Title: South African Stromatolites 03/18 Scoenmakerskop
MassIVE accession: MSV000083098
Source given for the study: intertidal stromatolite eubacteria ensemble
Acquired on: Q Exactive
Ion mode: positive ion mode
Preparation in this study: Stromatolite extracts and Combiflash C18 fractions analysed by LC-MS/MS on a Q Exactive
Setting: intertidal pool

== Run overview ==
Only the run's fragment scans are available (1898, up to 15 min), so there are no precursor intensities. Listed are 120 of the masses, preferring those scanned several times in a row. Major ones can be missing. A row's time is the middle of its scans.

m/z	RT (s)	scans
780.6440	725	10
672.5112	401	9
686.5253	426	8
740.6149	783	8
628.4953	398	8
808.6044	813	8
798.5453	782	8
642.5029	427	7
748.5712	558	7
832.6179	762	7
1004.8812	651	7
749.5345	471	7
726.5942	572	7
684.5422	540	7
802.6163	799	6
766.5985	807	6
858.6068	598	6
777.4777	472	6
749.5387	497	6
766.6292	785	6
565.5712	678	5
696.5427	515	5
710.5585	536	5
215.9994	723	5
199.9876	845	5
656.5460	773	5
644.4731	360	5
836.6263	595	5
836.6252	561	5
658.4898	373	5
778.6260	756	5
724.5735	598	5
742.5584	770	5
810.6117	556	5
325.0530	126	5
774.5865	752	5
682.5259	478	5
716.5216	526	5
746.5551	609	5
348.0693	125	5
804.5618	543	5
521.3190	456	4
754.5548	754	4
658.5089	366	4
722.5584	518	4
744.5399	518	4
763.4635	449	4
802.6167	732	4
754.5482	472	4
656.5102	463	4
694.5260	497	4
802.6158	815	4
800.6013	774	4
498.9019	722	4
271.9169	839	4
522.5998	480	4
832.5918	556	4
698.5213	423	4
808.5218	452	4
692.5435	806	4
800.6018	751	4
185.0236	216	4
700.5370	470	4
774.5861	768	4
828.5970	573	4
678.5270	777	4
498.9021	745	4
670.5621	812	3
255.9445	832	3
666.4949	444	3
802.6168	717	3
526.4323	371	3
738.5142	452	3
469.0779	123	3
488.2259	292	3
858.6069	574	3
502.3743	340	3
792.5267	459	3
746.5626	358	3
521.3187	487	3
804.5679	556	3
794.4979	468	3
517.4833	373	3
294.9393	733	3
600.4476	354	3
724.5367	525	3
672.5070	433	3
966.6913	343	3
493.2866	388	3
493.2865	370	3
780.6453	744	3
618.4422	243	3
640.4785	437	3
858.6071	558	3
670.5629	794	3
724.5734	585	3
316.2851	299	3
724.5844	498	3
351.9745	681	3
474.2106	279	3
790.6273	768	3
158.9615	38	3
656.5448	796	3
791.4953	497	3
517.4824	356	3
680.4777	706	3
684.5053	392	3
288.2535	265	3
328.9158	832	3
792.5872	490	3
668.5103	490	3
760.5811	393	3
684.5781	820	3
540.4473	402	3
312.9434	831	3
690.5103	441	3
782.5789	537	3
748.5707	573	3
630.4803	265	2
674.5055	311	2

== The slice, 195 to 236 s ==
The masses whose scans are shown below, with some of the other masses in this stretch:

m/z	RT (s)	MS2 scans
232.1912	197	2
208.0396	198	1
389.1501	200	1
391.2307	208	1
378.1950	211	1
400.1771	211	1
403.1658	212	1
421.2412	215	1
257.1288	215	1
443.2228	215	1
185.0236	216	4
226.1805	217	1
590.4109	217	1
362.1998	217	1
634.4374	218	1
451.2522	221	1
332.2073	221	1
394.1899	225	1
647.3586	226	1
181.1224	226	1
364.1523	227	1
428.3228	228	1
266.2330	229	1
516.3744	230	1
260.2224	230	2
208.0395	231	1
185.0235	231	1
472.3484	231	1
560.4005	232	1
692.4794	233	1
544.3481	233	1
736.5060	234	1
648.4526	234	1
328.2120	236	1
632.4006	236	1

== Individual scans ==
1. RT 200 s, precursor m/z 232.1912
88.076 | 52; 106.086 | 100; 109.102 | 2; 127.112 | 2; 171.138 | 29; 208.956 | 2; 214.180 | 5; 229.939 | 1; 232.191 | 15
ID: Likely N,N-bis(2-hydroxyethyl)octanamide, CCCCCCCC(=O)N(CCO)CCO (C12H25NO3, [M+H]+). Confidence 0.78.
Peaks: 88.076 C4H10NO+; 106.086 C4H12NO2+ from *N(CCO)CCO; 171.138 C10H19O2+ (loss of C2H7NO); 214.180 C12H24NO2+ (loss of H2O); 232.191 C12H26NO3+ (precursor)
Ranked candidates for C12H25NO3 [M+H]+: N,N-bis(2-hydroxyethyl)octanamide, CCCCCCCC(=O)N(CCO)CCO (78%); not listed (22%)

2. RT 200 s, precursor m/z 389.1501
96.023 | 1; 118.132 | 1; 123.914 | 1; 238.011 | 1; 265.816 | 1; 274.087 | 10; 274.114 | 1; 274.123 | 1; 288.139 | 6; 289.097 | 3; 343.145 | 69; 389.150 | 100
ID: Tentative composition C23H21N2O4+. Confidence 0.79.
Peaks: 274.087 C18H12NO2+; 288.139 C20H18NO+; 289.097 C18H13N2O2+; 343.145 C22H19N2O2+ (loss of CH2O2); 389.150 C23H21N2O4+ (precursor)

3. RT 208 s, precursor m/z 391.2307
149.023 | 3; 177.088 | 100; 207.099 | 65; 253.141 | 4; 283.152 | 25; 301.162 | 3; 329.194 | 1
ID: Neutral formula C15H30N6O6 ([M+H]+); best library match Hexa(methoxymethyl)melamine, SMILES COCN(COC)c1nc(N(COC)COC)nc(N(COC)COC)n1.
Peaks: 177.088 C7H9N6+; 207.099 C8H11N6O+; 301.162 C11H21N6O4+ (loss of C4H10O2); 329.194 C13H25N6O4+ (loss of C2H6O2)

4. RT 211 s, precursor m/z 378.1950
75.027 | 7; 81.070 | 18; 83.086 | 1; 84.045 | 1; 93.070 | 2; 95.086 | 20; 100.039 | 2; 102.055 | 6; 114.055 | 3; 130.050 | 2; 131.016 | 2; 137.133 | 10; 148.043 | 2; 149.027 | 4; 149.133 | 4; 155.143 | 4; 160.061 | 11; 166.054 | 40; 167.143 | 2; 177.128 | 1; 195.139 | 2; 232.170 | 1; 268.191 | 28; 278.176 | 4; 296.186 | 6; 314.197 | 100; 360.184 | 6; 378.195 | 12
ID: Ion C17H32NO6S+, likely [M+H]+ of C17H31NO6S; structure open. Confidence 0.92.
Peaks: 75.027 C3H7S+; 81.070 C6H9+; 95.086 C7H11+; 102.055 C4H8NO2+; 137.133 C10H17+; 160.061 C6H10NO4+; 166.054 C5H12NO3S+; 268.191 C15H26NO3+; 296.186 C16H26NO4+; 314.197 C16H28NO5+ (loss of CH4OS); 360.184 C17H30NO5S+ (loss of H2O); 378.195 C17H32NO6S+ (precursor)

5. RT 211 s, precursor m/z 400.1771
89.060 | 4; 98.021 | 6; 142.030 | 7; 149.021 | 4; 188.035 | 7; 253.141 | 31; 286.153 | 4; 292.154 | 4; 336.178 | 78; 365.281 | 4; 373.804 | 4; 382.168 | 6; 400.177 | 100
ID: Appears at about the same time as scan 4, and the two masses fit one molecule, C17H31NO6S, as [M+H]+ there and [M+Na]+ here. So this ion is probably C17H31NNaO6S+.
Peaks: 89.060 C4H9O2+; 98.021 C2H5NNaO2+; 142.030 C4H9NNaOS+; 149.021 C6H6NaO3+; 253.141 C12H22NaO4+; 292.154 C16H22NO4+; 336.178 C16H27NNaO5+ (loss of CH4OS); 382.168 C17H29NNaO5S+ (loss of H2O); 400.177 C17H31NNaO6S+ (precursor)

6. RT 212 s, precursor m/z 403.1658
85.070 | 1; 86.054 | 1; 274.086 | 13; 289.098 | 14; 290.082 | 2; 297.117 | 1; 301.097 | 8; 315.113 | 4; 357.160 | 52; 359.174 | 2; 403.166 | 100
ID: Tentative composition C24H23N2O4+. Confidence 0.66.
Peaks: 274.086 C18H12NO2+; 289.098 C18H13N2O2+; 301.097 C19H13N2O2+; 315.113 C20H15N2O2+ (loss of C4H8O2); 357.160 C23H21N2O2+ (loss of CH2O2); 403.166 C24H23N2O4+ (precursor)

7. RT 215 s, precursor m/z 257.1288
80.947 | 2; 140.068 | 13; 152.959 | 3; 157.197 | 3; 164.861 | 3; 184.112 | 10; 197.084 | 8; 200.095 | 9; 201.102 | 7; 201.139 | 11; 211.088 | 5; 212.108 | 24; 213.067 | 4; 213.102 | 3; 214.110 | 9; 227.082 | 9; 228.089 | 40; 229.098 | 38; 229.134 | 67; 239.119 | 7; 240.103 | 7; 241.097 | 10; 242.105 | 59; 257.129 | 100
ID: The ion is C15H17N2O2+. Confidence 1.00.
Peaks: 184.112 C13H14N+ (loss of C2H3NO2); 197.084 C13H11NO+•; 200.095 C12H12N2O+•; 201.102 C12H13N2O+ (loss of C3H4O); 201.139 C13H17N2+ (loss of C2O2); 212.108 C14H14NO+ (loss of CH3NO); 213.067 C12H9N2O2+ (loss of C3H8); 213.102 C13H13N2O+ (loss of C2H4O); 214.110 C13H14N2O+•; 227.082 C13H11N2O2+ (loss of C2H6); 228.089 C13H12N2O2+•; 229.098 C13H13N2O2+ (loss of C2H4); 229.134 C14H17N2O+ (loss of CO); 239.119 C15H15N2O+ (loss of H2O); 240.103 C15H14NO2+ (loss of NH3); 241.097 C14H13N2O2+ (loss of CH4); 242.105 C14H14N2O2+•; 257.129 C15H17N2O2+ (precursor)

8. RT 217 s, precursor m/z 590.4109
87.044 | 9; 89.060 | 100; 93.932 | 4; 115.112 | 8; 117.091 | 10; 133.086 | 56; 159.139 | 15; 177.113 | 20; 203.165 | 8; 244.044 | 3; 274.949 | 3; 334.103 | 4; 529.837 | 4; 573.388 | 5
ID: Ion C27H60NO12+, likely [M+NH4]+ of C27H56O12; structure open. Confidence 0.75.
Peaks: 87.044 C4H7O2+; 89.060 C4H9O2+; 115.112 C7H15O+; 117.091 C6H13O2+; 133.086 C6H13O3+; 159.139 C9H19O2+; 177.113 C8H17O4+; 203.165 C11H23O3+
Ranked candidates for C27H56O12 [M+NH4]+: CC(CO)OCC(C)OCC(C)OCC(C)OCC(C)OCCOCCOCCOCCOCCOCCO (in silico) (13%); CCC(C)COCCOCCOCCOCCOCCOCCOCCOCCOCCOCCOCCO (7%); CCCCCOCCOCCOCCOCCOCCOCCOCCOCCOCCOCCOCCO (3%); not listed (77%)

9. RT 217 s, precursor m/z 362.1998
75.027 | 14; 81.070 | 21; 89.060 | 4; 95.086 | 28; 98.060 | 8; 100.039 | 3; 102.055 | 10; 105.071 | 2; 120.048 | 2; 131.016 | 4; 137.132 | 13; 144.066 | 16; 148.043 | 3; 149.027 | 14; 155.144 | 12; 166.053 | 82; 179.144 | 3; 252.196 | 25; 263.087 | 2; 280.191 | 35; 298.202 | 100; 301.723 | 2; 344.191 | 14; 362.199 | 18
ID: Tentative composition C17H32NO5S+. Confidence 0.61.
Peaks: 75.027 C3H7S+; 81.070 C6H9+; 95.086 C7H11+; 98.060 C5H8NO+; 102.055 C4H8NO2+; 131.016 C5H7O2S+; 137.132 C10H17+; 144.066 C6H10NO3+; 149.027 C5H9O3S+; 155.144 C10H19O+; 166.053 C5H12NO3S+; 252.196 C15H26NO2+; 280.191 C16H26NO3+; 298.202 C16H28NO4+ (loss of CH4OS); 344.191 C17H30NO4S+ (loss of H2O); 362.199 C17H32NO5S+ (precursor)

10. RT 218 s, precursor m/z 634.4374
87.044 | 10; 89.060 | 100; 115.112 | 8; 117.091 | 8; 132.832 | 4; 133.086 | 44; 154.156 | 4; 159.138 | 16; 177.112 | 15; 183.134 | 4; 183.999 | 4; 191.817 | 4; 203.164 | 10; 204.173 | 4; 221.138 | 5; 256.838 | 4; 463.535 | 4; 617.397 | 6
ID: Ion C29H64NO13+, likely [M+NH4]+ of C29H60O13; structure open. Confidence 0.96.
Peaks: 87.044 C4H7O2+; 89.060 C4H9O2+; 115.112 C7H15O+; 117.091 C6H13O2+; 133.086 C6H13O3+; 159.138 C9H19O2+; 177.112 C8H17O4+; 203.164 C11H23O3+; 221.138 C10H21O5+
Ranked candidates for C29H60O13 [M+NH4]+: CCC(C)COCCOCCOCCOCCOCCOCCOCCOCCOCCOCCOCCOCCO (24%); CCCCCOCCOCCOCCOCCOCCOCCOCCOCCOCCOCCOCCOCCO (22%); CC(C)CCOCCOCCOCCOCCOCCOCCOCCOCCOCCOCCOCCOCCO (in silico) (3%); not listed (51%)

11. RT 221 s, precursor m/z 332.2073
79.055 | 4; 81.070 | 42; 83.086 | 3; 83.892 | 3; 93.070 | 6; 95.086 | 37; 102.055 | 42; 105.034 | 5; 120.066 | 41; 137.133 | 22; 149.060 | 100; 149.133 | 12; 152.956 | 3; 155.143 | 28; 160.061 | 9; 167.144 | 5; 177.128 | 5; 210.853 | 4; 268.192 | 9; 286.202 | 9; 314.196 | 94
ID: Ion C16H30NO6+, likely [M+H]+ of C16H29NO6; structure open. Confidence 0.94. Likely class: Carboxylic acids and derivatives.
Peaks: 79.055 C6H7+; 81.070 C6H9+; 93.070 C7H9+; 95.086 C7H11+; 102.055 C4H8NO2+; 105.034 C7H5O+; 120.066 C4H10NO3+; 137.133 C10H17+; 149.060 C9H9O2+; 149.133 C11H17+; 155.143 C10H19O+; 160.061 C6H10NO4+; 167.144 C11H19O+; 177.128 C12H17O+; 268.192 C15H26NO3+ (loss of CH2O2 + H2O); 286.202 C15H28NO4+ (loss of CH2O2); 314.196 C16H28NO5+ (loss of H2O)

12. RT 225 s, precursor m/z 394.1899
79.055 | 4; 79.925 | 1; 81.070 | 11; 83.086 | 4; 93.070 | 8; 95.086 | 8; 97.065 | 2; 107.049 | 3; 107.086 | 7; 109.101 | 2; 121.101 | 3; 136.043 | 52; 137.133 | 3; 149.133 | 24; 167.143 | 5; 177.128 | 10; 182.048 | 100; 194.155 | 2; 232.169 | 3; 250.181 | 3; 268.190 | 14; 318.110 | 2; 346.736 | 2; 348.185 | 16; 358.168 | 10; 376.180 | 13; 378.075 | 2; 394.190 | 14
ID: Ion C17H32NO7S+, likely [M+H]+ of C17H31NO7S; structure open. Confidence 0.95. Likely class: Carboxylic acids and derivatives.
Peaks: 79.055 C6H7+; 81.070 C6H9+; 83.086 C6H11+; 93.070 C7H9+; 95.086 C7H11+; 107.086 C8H11+; 136.043 C4H10NO2S+; 149.133 C11H17+; 167.143 C11H19O+; 177.128 C12H17O+; 182.048 C5H12NO4S+; 268.190 C15H26NO3+; 348.185 C16H30NO5S+ (loss of CH2O2); 358.168 C17H28NO5S+ (loss of 2 H2O); 376.180 C17H30NO6S+ (loss of H2O); 394.190 C17H32NO7S+ (precursor)

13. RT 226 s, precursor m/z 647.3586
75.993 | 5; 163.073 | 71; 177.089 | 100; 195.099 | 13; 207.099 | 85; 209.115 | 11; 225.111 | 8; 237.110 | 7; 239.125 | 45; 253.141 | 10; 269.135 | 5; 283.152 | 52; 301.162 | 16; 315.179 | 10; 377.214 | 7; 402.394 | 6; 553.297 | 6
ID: Tentative composition C24H47N12O9+. Confidence 0.54.
Peaks: 163.073 C6H7N6+; 177.089 C7H9N6+; 207.099 C8H11N6O+; 209.115 C8H13N6O+; 237.110 C9H13N6O2+; 239.125 C9H15N6O2+; 253.141 C10H17N6O2+; 283.152 C11H19N6O3+; 553.297 C21H37N12O6+
Ranked candidates for C24H46N12O9 [M+H]+: COCN(COC)c1nc(NCOCNc2nc(N(COC)COC)nc(N(COC)COC)n2)nc(N(COC)COC)n1 (33%); not listed (67%)

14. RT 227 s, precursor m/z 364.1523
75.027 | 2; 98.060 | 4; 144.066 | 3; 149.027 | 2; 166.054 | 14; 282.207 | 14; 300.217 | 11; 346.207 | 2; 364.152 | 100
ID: Small ions: 144.066 C6H10NO3+, 98.060 C5H8NO+.

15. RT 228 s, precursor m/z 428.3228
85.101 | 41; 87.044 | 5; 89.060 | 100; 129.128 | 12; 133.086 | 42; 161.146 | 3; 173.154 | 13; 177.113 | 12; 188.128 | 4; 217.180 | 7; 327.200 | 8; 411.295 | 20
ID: Ion C20H46NO8+, likely [M+NH4]+ of C20H42O8; structure open. Confidence 0.99.
Peaks: 85.101 C6H13+; 87.044 C4H7O2+; 89.060 C4H9O2+; 129.128 C8H17O+; 133.086 C6H13O3+; 173.154 C10H21O2+; 177.113 C8H17O4+; 217.180 C12H25O3+; 411.295 C20H43O8+ (loss of NH3)
Ranked candidates for C20H42O8 [M+NH4]+: CCCCCCOCCOCCOCCOCCOCCOCCOCCO (47%); CCC(C)CCOCCOCCOCCOCCOCCOCCOCCO (12%); not listed (41%)

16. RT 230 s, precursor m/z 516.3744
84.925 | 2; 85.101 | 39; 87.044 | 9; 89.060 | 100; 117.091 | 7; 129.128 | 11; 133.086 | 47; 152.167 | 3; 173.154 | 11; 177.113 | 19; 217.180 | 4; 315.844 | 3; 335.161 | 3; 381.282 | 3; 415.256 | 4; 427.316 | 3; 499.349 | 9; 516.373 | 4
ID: Level 3: related to the [M+NH4]+ ion of Polidocanol, CCCCCCCCCCCCOCCOCCOCCOCCOCCOCCOCCOCCOCCO, with -C6H12 (-84.0939 Da). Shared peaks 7, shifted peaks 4. Ion C24H54NO10+, neutral C24H50O10. The link is tentative.
Peaks: 85.101 C6H13+; 87.044 C4H7O2+; 89.060 C4H9O2+; 117.091 C6H13O2+; 129.128 C8H17O+; 133.086 C6H13O3+; 173.154 C10H21O2+; 177.113 C8H17O4+; 217.180 C12H25O3+; 499.349 C24H51O10+ (loss of NH3); 516.373 C24H54NO10+ (precursor)

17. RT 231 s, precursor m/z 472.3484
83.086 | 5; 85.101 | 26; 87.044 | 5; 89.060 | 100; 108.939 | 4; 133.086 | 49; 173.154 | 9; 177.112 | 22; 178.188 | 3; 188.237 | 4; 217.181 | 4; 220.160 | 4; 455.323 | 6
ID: [M+NH4]+ of C22H46O9; best candidate, uncertain: CCCCCCOCCOCCOCCOCCOCCOCCOCCOCCO. Confidence 0.58. Likely class: Organooxygen compounds.
Peaks: 83.086 C6H11+; 85.101 C6H13+; 87.044 C4H7O2+; 89.060 C4H9O2+; 133.086 C6H13O3+; 173.154 C10H21O2+; 177.112 C8H17O4+; 455.323 C22H47O9+ (loss of NH3)
Ranked candidates for C22H46O9 [M+NH4]+: CCCCCCOCCOCCOCCOCCOCCOCCOCCOCCO (58%); CCC(C)CCOCCOCCOCCOCCOCCOCCOCCOCCO (8%); not listed (34%)

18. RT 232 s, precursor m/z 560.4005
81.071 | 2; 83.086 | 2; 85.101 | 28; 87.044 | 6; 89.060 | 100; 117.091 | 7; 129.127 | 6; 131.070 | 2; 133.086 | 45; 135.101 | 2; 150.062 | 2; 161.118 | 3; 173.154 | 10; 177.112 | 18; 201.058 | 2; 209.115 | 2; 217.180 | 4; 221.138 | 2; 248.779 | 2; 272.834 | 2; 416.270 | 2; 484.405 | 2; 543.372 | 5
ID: [M+NH4]+ of C26H54O11; best candidate, uncertain: CCCCCCOCCOCCOCCOCCOCCOCCOCCOCCOCCOCCO. Confidence 0.52. Likely class: Organooxygen compounds.
Peaks: 85.101 C6H13+; 87.044 C4H7O2+; 89.060 C4H9O2+; 117.091 C6H13O2+; 129.127 C8H17O+; 133.086 C6H13O3+; 173.154 C10H21O2+; 177.112 C8H17O4+; 217.180 C12H25O3+; 543.372 C26H55O11+ (loss of NH3)
Ranked candidates for C26H54O11 [M+NH4]+: CCCCCCOCCOCCOCCOCCOCCOCCOCCOCCOCCOCCO (52%); CCC(C)CCOCCOCCOCCOCCOCCOCCOCCOCCOCCOCCO (in silico) (3%); not listed (45%)

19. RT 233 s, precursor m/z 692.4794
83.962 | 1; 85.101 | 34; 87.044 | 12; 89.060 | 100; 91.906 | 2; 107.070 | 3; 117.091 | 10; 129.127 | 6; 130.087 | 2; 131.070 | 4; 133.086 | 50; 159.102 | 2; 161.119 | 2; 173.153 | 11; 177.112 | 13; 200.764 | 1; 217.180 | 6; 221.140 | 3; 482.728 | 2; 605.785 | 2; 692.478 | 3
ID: Ion C32H70NO14+, likely [M+NH4]+ of C32H66O14; structure open. Confidence 0.94.
Peaks: 85.101 C6H13+; 87.044 C4H7O2+; 89.060 C4H9O2+; 117.091 C6H13O2+; 129.127 C8H17O+; 133.086 C6H13O3+; 173.153 C10H21O2+; 177.112 C8H17O4+; 217.180 C12H25O3+; 692.478 C32H70NO14+ (precursor)
Ranked candidates for C32H66O14 [M+NH4]+: CCCCCCOCCOCCOCCOCCOCCOCCOCCOCCOCCOCCOCCOCCOCCO (in silico) (16%); not listed (84%)

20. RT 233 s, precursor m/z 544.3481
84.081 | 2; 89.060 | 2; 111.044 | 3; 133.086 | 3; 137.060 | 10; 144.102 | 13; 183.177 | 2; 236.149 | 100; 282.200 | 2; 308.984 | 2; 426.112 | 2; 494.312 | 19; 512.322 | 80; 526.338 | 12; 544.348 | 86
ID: Tentative composition C28H50NO9+. This ion alone may not settle the call. Confidence 0.67.
Peaks: 137.060 C8H9O2+; 236.149 C10H22NO5+; 494.312 C27H44NO7+; 512.322 C27H46NO8+ (loss of CH4O); 526.338 C28H48NO8+ (loss of H2O); 544.348 C28H50NO9+ (precursor)

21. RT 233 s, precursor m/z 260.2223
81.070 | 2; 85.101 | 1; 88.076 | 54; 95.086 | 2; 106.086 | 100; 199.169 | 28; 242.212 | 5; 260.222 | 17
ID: Likely N,N-bis(2-hydroxyethyl)decanamide, CCCCCCCCCC(=O)N(CCO)CCO (C14H29NO3, [M+H]+). Confidence 0.77.
Peaks: 88.076 C4H10NO+; 106.086 C4H12NO2+ from *N(CCO)CCO; 199.169 C12H23O2+ (loss of C2H7NO); 242.212 C14H28NO2+ (loss of H2O); 260.222 C14H30NO3+ (precursor)
Ranked candidates for C14H29NO3 [M+H]+: N,N-bis(2-hydroxyethyl)decanamide, CCCCCCCCCC(=O)N(CCO)CCO (77%); not listed (23%)

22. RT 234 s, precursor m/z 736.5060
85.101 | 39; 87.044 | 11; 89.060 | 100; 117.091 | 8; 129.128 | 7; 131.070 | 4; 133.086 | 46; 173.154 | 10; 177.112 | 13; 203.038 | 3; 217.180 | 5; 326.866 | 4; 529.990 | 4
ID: Ion C34H74NO15+, likely [M+NH4]+ of C34H70O15; structure open. Confidence 0.86. Likely class: Organooxygen compounds.
Peaks: 85.101 C6H13+; 87.044 C4H7O2+; 89.060 C4H9O2+; 117.091 C6H13O2+; 129.128 C8H17O+; 131.070 C6H11O3+; 133.086 C6H13O3+; 173.154 C10H21O2+; 177.112 C8H17O4+; 217.180 C12H25O3+
Ranked candidates for C34H70O15 [M+NH4]+: CCCCCCOCCOCCOCCOCCOCCOCCOCCOCCOCCOCCOCCOCCOCCOCCO (in silico) (16%); not listed (84%)

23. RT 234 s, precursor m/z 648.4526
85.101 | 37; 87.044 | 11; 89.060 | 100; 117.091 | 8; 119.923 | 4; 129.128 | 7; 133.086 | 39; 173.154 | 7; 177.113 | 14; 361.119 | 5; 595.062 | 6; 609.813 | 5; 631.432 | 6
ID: [M+NH4]+ of C30H62O13; best candidate, uncertain: CCCCCCOCCOCCOCCOCCOCCOCCOCCOCCOCCOCCOCCOCCO. Confidence 0.52. Likely class: Organooxygen compounds.
Peaks: 85.101 C6H13+; 87.044 C4H7O2+; 89.060 C4H9O2+; 117.091 C6H13O2+; 129.128 C8H17O+; 133.086 C6H13O3+; 173.154 C10H21O2+; 177.113 C8H17O4+
Ranked candidates for C30H62O13 [M+NH4]+: CCCCCCOCCOCCOCCOCCOCCOCCOCCOCCOCCOCCOCCOCCO (52%); CCC(C)CCOCCOCCOCCOCCOCCOCCOCCOCCOCCOCCOCCOCCO (in silico) (3%); not listed (45%)

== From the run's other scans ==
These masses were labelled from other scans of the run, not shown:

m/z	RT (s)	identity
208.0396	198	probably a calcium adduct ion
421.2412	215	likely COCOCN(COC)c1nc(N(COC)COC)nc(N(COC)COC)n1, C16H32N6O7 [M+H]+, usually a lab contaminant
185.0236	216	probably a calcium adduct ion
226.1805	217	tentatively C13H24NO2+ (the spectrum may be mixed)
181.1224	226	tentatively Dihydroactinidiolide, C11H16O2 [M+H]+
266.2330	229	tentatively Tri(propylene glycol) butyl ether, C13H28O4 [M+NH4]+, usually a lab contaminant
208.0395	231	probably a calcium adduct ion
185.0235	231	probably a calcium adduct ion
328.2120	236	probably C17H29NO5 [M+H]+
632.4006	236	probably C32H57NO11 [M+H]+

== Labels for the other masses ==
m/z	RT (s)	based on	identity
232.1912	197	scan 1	likely N,N-bis(2-hydroxyethyl)octanamide, C12H25NO3 [M+H]+, usually a lab contaminant
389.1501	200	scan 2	tentatively C23H21N2O4+
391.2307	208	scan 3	putatively Hexa(methoxymethyl)melamine, C15H30N6O6 [M+H]+, usually a lab contaminant
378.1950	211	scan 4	probably C17H31NO6S [M+H]+
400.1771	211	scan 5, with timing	probably [M+Na]+ of the molecule that gives 378.1950 (C17H31NO6S)
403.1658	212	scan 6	tentatively C24H23N2O4+
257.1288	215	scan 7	C15H17N2O2+
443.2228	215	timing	probably [M+Na]+ of the molecule that gives 421.2412 (likely COCOCN(COC)c1nc(N(COC)COC)nc(N(COC)COC)n1), usually a lab contaminant
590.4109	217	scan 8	probably C27H56O12 [M+NH4]+
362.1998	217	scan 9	tentatively C17H32NO5S+
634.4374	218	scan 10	probably C29H60O13 [M+NH4]+
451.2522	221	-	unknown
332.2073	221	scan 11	probably C16H29NO6 [M+H]+
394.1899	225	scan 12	probably C17H31NO7S [M+H]+
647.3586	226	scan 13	tentatively C24H47N12O9+
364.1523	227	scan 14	unknown
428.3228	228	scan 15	probably C20H42O8 [M+NH4]+
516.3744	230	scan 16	probably C24H50O10 [M+NH4]+
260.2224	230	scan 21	likely N,N-bis(2-hydroxyethyl)decanamide, C14H29NO3 [M+H]+, usually a lab contaminant
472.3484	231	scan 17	tentatively CCCCCCOCCOCCOCCOCCOCCOCCOCCOCCO, C22H46O9 [M+NH4]+, usually a lab contaminant
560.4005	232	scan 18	tentatively CCCCCCOCCOCCOCCOCCOCCOCCOCCOCCOCCOCCO, C26H54O11 [M+NH4]+, usually a lab contaminant
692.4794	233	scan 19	probably C32H66O14 [M+NH4]+
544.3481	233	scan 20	tentatively C28H50NO9+
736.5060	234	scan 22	probably C34H70O15 [M+NH4]+
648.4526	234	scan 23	tentatively CCCCCCOCCOCCOCCOCCOCCOCCOCCOCCOCCOCCOCCOCCO, C30H62O13 [M+NH4]+, usually a lab contaminant

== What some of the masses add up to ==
- At 211 s, 2 masses probably come from one molecule, C17H31NO6S: 378.1950 [M+H]+ and 400.1771 [M+Na]+.
- At 215 s, 2 masses probably come from one molecule, likely COCOCN(COC)c1nc(N(COC)COC)nc(N(COC)COC)n1 (C16H32N6O7), usually a lab contaminant: 421.2412 [M+H]+ and 443.2228 [M+Na]+.